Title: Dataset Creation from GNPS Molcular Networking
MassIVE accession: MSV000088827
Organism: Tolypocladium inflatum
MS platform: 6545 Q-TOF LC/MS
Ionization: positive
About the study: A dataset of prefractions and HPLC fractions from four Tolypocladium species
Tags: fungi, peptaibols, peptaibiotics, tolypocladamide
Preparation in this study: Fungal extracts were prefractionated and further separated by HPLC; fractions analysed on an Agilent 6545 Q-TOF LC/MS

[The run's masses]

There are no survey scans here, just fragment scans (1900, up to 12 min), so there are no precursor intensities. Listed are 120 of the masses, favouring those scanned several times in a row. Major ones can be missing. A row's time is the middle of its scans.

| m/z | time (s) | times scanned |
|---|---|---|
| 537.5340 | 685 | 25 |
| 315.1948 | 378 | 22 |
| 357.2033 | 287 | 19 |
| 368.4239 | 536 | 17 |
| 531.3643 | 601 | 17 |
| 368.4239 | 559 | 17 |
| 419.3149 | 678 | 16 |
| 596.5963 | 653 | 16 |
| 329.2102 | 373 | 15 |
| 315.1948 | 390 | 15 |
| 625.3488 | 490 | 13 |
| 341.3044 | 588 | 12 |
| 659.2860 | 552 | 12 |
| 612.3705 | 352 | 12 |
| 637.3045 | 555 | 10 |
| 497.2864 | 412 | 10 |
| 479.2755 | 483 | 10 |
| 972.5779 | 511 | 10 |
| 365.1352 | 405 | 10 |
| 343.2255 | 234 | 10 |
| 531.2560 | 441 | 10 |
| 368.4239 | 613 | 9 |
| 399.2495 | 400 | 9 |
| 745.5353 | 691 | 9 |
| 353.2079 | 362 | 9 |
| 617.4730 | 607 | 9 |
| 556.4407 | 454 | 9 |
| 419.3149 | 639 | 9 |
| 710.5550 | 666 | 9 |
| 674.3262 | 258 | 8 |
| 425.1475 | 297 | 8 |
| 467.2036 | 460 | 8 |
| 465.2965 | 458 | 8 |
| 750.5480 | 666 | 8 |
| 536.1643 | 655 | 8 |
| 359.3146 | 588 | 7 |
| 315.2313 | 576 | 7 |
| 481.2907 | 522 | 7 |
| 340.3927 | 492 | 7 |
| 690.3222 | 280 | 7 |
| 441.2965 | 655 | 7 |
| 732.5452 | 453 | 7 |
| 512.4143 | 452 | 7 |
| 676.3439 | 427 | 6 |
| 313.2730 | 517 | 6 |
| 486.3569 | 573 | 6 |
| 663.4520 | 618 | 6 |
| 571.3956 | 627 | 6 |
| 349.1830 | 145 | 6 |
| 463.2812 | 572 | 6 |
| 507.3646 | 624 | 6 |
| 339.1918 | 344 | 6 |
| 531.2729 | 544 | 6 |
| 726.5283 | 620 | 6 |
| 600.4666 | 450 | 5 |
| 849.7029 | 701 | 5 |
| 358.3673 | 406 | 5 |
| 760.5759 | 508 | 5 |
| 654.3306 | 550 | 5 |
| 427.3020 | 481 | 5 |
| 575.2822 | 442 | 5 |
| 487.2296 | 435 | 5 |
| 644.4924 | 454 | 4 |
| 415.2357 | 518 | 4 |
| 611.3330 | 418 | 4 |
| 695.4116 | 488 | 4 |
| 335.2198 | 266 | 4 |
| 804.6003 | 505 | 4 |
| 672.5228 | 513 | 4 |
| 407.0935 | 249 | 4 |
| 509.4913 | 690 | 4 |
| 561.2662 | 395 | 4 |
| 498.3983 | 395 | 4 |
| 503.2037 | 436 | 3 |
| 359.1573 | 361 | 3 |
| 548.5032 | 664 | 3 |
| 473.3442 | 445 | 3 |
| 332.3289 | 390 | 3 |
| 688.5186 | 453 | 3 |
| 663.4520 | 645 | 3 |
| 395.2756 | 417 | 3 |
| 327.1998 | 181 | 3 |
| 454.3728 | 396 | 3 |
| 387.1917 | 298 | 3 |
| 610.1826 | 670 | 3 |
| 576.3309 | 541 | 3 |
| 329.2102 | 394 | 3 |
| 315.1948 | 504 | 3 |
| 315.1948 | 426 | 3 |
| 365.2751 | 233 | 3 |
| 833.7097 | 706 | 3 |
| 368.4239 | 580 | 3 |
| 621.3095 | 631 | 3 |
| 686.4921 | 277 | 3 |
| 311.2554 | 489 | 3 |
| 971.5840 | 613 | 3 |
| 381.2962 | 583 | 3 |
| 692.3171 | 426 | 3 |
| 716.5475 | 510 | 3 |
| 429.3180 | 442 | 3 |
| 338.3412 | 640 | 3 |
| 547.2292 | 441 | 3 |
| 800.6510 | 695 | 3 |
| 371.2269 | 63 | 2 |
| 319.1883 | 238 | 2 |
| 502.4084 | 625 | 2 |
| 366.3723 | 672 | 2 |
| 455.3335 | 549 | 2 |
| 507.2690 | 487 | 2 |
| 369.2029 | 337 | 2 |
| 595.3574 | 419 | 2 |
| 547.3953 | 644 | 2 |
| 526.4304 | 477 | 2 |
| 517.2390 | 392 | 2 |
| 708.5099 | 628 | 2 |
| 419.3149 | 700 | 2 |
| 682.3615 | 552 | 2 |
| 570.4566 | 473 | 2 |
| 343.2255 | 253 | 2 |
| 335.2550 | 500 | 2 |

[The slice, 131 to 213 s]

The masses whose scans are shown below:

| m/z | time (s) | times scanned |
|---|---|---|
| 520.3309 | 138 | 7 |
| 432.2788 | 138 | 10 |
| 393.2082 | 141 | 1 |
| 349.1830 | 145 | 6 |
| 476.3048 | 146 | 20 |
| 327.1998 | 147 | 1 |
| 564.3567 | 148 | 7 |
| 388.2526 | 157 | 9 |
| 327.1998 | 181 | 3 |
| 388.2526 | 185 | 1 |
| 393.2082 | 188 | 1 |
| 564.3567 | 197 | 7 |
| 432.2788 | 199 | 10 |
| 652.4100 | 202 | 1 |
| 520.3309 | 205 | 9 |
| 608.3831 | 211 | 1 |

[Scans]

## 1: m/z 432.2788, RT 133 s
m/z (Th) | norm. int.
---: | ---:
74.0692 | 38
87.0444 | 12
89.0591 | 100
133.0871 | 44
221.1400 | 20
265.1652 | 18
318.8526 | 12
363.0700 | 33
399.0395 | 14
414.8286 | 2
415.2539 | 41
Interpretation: [M+NH4]+ of C18H38O10, probably Nonaethylene glycol, OCCOCCOCCOCCOCCOCCOCCOCCOCCO. Confidence 0.72. Likely class: Organooxygen compounds. This scan alone may not settle the call.
Fragment ions: 87.0444 C4H7O2+; 89.0591 C4H9O2+; 221.1400 C13H19NO2+•; 415.2539 C18H39O10+
Candidates for C18H38O10 [M+NH4]+, with the chance of each: Nonaethylene glycol, OCCOCCOCCOCCOCCOCCOCCOCCOCCO 72%; none of these 28%

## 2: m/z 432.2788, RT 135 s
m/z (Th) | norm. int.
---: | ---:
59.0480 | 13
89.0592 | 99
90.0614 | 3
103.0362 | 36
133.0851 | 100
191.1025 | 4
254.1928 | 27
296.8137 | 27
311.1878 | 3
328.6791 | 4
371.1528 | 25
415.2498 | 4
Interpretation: [M+NH4]+ of C18H38O10, probably Nonaethylene glycol, OCCOCCOCCOCCOCCOCCOCCOCCOCCO. Confidence 0.72. Likely class: Organooxygen compounds. This scan alone may not settle the call.
Fragment ions: 89.0592 C4H9O2+; 133.0851 C6H13O3+
Candidates for C18H38O10 [M+NH4]+, with the chance of each: Nonaethylene glycol, OCCOCCOCCOCCOCCOCCOCCOCCOCCO 72%; none of these 28%

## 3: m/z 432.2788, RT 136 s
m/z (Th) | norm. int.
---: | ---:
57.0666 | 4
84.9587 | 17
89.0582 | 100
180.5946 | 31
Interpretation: Composition C18H42NO10+; not identified further. This scan alone may not settle the call.

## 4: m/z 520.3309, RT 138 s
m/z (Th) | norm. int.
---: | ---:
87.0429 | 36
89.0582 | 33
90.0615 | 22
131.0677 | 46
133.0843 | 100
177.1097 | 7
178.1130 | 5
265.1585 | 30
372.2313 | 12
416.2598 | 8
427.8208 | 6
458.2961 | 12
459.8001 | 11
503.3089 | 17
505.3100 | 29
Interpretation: Composition C22H50NO12+; not identified further. Much of the strong signal is not assigned to this ion.

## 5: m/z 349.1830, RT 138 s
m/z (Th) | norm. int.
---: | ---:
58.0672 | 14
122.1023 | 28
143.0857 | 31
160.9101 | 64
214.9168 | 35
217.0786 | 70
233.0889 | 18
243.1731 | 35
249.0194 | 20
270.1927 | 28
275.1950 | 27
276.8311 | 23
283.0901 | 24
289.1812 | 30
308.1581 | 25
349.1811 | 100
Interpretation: Ion formula probably C14H30NaO8+. Another ion of the same compound would help confirm this. Much of the strong signal is not assigned to this ion.

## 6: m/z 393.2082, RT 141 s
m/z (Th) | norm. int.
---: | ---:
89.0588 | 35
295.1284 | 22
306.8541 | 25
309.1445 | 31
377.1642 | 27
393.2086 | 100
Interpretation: Ion formula probably C16H34NaO9+. Another ion of the same compound would help confirm this.

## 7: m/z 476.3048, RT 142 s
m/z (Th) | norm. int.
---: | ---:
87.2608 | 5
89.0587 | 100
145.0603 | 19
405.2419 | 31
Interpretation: Tentatively decaethylene glycol, OCCOCCOCCOCCOCCOCCOCCOCCOCCOCCO (C20H42O11, [M+NH4]+). Confidence 0.65.
Fragment ions: 89.0587 C4H9O2+
Candidates for C20H42O11 [M+NH4]+, with the chance of each: decaethylene glycol, OCCOCCOCCOCCOCCOCCOCCOCCOCCOCCO 65%; none of these 35%

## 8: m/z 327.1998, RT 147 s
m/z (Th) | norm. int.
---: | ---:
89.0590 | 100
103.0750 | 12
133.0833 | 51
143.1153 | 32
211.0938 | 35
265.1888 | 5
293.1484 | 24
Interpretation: Tentatively heptaethylene glycol, OCCOCCOCCOCCOCCOCCOCCO (C14H30O8, [M+H]+). Much of the strong signal is not assigned to this ion.

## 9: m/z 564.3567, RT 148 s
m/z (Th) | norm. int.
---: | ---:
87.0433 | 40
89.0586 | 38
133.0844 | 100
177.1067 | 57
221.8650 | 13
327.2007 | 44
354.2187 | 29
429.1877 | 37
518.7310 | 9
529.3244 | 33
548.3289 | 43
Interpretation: Ion formula probably C24H54NO13+. This scan alone may not settle the call.

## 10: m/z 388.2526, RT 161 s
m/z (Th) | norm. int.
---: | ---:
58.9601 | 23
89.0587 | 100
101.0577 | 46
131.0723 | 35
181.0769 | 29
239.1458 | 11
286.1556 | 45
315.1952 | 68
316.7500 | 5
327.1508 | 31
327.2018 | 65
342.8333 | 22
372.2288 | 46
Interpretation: Ion formula probably C16H38NO9+. This scan alone may not settle the call. Much of the strong signal is not assigned to this ion.

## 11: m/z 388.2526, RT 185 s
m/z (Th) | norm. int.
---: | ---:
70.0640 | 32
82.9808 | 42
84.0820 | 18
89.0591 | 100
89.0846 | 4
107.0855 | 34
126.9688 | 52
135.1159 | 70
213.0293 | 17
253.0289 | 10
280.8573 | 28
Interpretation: Composition C16H38NO9+; not identified further. Confidence 0.97. Likely class: Organooxygen compounds. This scan alone may not settle the call.
Fragment ions: 89.0591 C4H9O2+; 107.0855 C8H11+; 135.1159 C10H15+

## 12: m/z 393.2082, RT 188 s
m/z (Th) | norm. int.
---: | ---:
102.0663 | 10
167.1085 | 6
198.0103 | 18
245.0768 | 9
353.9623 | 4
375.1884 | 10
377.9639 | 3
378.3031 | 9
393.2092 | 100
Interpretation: Ion formula probably C16H34NaO9+. Another ion of the same compound would help confirm this.

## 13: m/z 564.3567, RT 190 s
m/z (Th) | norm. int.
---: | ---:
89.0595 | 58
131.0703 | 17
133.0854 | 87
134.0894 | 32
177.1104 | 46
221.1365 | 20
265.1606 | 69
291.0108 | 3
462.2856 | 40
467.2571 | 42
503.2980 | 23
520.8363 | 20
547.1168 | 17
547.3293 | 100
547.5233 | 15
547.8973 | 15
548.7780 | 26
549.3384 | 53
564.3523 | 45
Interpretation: [M+NH4]+ of C24H50O13, probably dodecaethylene glycol, OCCOCCOCCOCCOCCOCCOCCOCCOCCOCCOCCOCCO.

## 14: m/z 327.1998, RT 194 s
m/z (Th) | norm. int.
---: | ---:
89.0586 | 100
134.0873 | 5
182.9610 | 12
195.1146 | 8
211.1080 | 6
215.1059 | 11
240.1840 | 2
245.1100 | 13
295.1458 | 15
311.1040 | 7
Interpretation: Tentatively heptaethylene glycol, OCCOCCOCCOCCOCCOCCOCCO (C14H30O8, [M+H]+). Confidence 0.64.
Fragment ions: 89.0586 C4H9O2+
Candidates for C14H30O8 [M+H]+, with the chance of each: heptaethylene glycol, OCCOCCOCCOCCOCCOCCOCCO 64%; none of these 36%

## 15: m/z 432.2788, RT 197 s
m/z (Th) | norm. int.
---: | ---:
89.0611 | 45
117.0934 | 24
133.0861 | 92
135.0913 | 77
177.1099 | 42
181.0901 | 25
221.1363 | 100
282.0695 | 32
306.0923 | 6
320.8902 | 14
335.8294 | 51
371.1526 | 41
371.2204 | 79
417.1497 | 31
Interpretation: Ion formula probably C18H42NO10+. This scan alone may not settle the call. Much of the strong signal is not assigned to this ion.

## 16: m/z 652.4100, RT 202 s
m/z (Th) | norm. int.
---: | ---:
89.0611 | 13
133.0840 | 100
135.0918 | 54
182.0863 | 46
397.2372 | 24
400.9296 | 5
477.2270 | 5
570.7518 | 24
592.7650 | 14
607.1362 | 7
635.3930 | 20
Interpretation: Ion formula probably C28H62NO15+. This scan alone may not settle the call. Much of the strong signal is not assigned to this ion.

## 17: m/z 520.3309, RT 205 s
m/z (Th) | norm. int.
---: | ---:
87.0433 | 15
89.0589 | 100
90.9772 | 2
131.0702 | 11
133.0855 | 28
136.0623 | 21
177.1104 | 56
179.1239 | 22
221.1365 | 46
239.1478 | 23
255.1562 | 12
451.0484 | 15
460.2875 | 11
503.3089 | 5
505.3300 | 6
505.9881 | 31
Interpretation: [M+NH4]+ of C22H46O12, probably undecaethylene glycol, OCCOCCOCCOCCOCCOCCOCCOCCOCCOCCOCCO.

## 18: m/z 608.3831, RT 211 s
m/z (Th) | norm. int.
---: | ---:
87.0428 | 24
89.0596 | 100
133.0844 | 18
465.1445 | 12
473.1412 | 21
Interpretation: Tentatively HO-PEG13-OH, OCCOCCOCCOCCOCCOCCOCCOCCOCCOCCOCCOCCOCCO (C26H54O14, [M+NH4]+). Confidence 0.65. Likely class: Organooxygen compounds.
Fragment ions: 89.0596 C4H9O2+
Candidates for C26H54O14 [M+NH4]+, with the chance of each: HO-PEG13-OH, OCCOCCOCCOCCOCCOCCOCCOCCOCCOCCOCCOCCOCCO 65%; none of these 35%

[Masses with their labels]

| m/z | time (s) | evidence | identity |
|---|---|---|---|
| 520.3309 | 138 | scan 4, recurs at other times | probably C22H50NO12+ (the spectrum may be mixed) (perhaps background, or a peak's tail) |
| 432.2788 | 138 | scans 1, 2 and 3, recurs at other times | likely Nonaethylene glycol, C18H38O10 [M+NH4]+, usually a lab contaminant (perhaps background, or a peak's tail) |
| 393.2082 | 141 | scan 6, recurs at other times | tentatively C16H34NaO9+ (perhaps background, or a peak's tail) |
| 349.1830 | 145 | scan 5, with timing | probably [M+Na]+ of the molecule that gives 327.1998 (tentatively heptaethylene glycol), usually a lab contaminant |
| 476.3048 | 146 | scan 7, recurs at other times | tentatively decaethylene glycol, C20H42O11 [M+NH4]+, usually a lab contaminant (perhaps background, or a peak's tail) |
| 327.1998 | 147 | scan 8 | tentatively heptaethylene glycol, C14H30O8 [M+H]+ (the spectrum may be mixed), usually a lab contaminant |
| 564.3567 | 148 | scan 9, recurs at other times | tentatively C24H54NO13+ (perhaps background, or a peak's tail) |
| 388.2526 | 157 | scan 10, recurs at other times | tentatively C16H38NO9+ (the spectrum may be mixed) (perhaps background, or a peak's tail) |
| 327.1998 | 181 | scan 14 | tentatively heptaethylene glycol, C14H30O8 [M+H]+, usually a lab contaminant |
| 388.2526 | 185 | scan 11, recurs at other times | probably C16H38NO9+ (perhaps background, or a peak's tail) |
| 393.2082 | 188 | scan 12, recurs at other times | tentatively C16H34NaO9+ (perhaps background, or a peak's tail) |
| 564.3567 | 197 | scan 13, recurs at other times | likely dodecaethylene glycol, C24H50O13 [M+NH4]+, usually a lab contaminant (perhaps background, or a peak's tail) |
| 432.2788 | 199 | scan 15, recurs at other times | tentatively C18H42NO10+ (the spectrum may be mixed) (perhaps background, or a peak's tail) |
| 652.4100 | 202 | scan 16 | tentatively C28H62NO15+ (the spectrum may be mixed) |
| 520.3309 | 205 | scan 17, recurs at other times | likely undecaethylene glycol, C22H46O12 [M+NH4]+, usually a lab contaminant (perhaps background, or a peak's tail) |
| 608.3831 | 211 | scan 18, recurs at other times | tentatively HO-PEG13-OH, C26H54O14 [M+NH4]+, usually a lab contaminant (perhaps background, or a peak's tail) |

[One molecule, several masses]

- At 147 s, 2 masses probably come from one molecule, tentatively heptaethylene glycol (C14H30O8), usually a lab contaminant: 327.1998 [M+H]+ and 349.1830 [M+Na]+.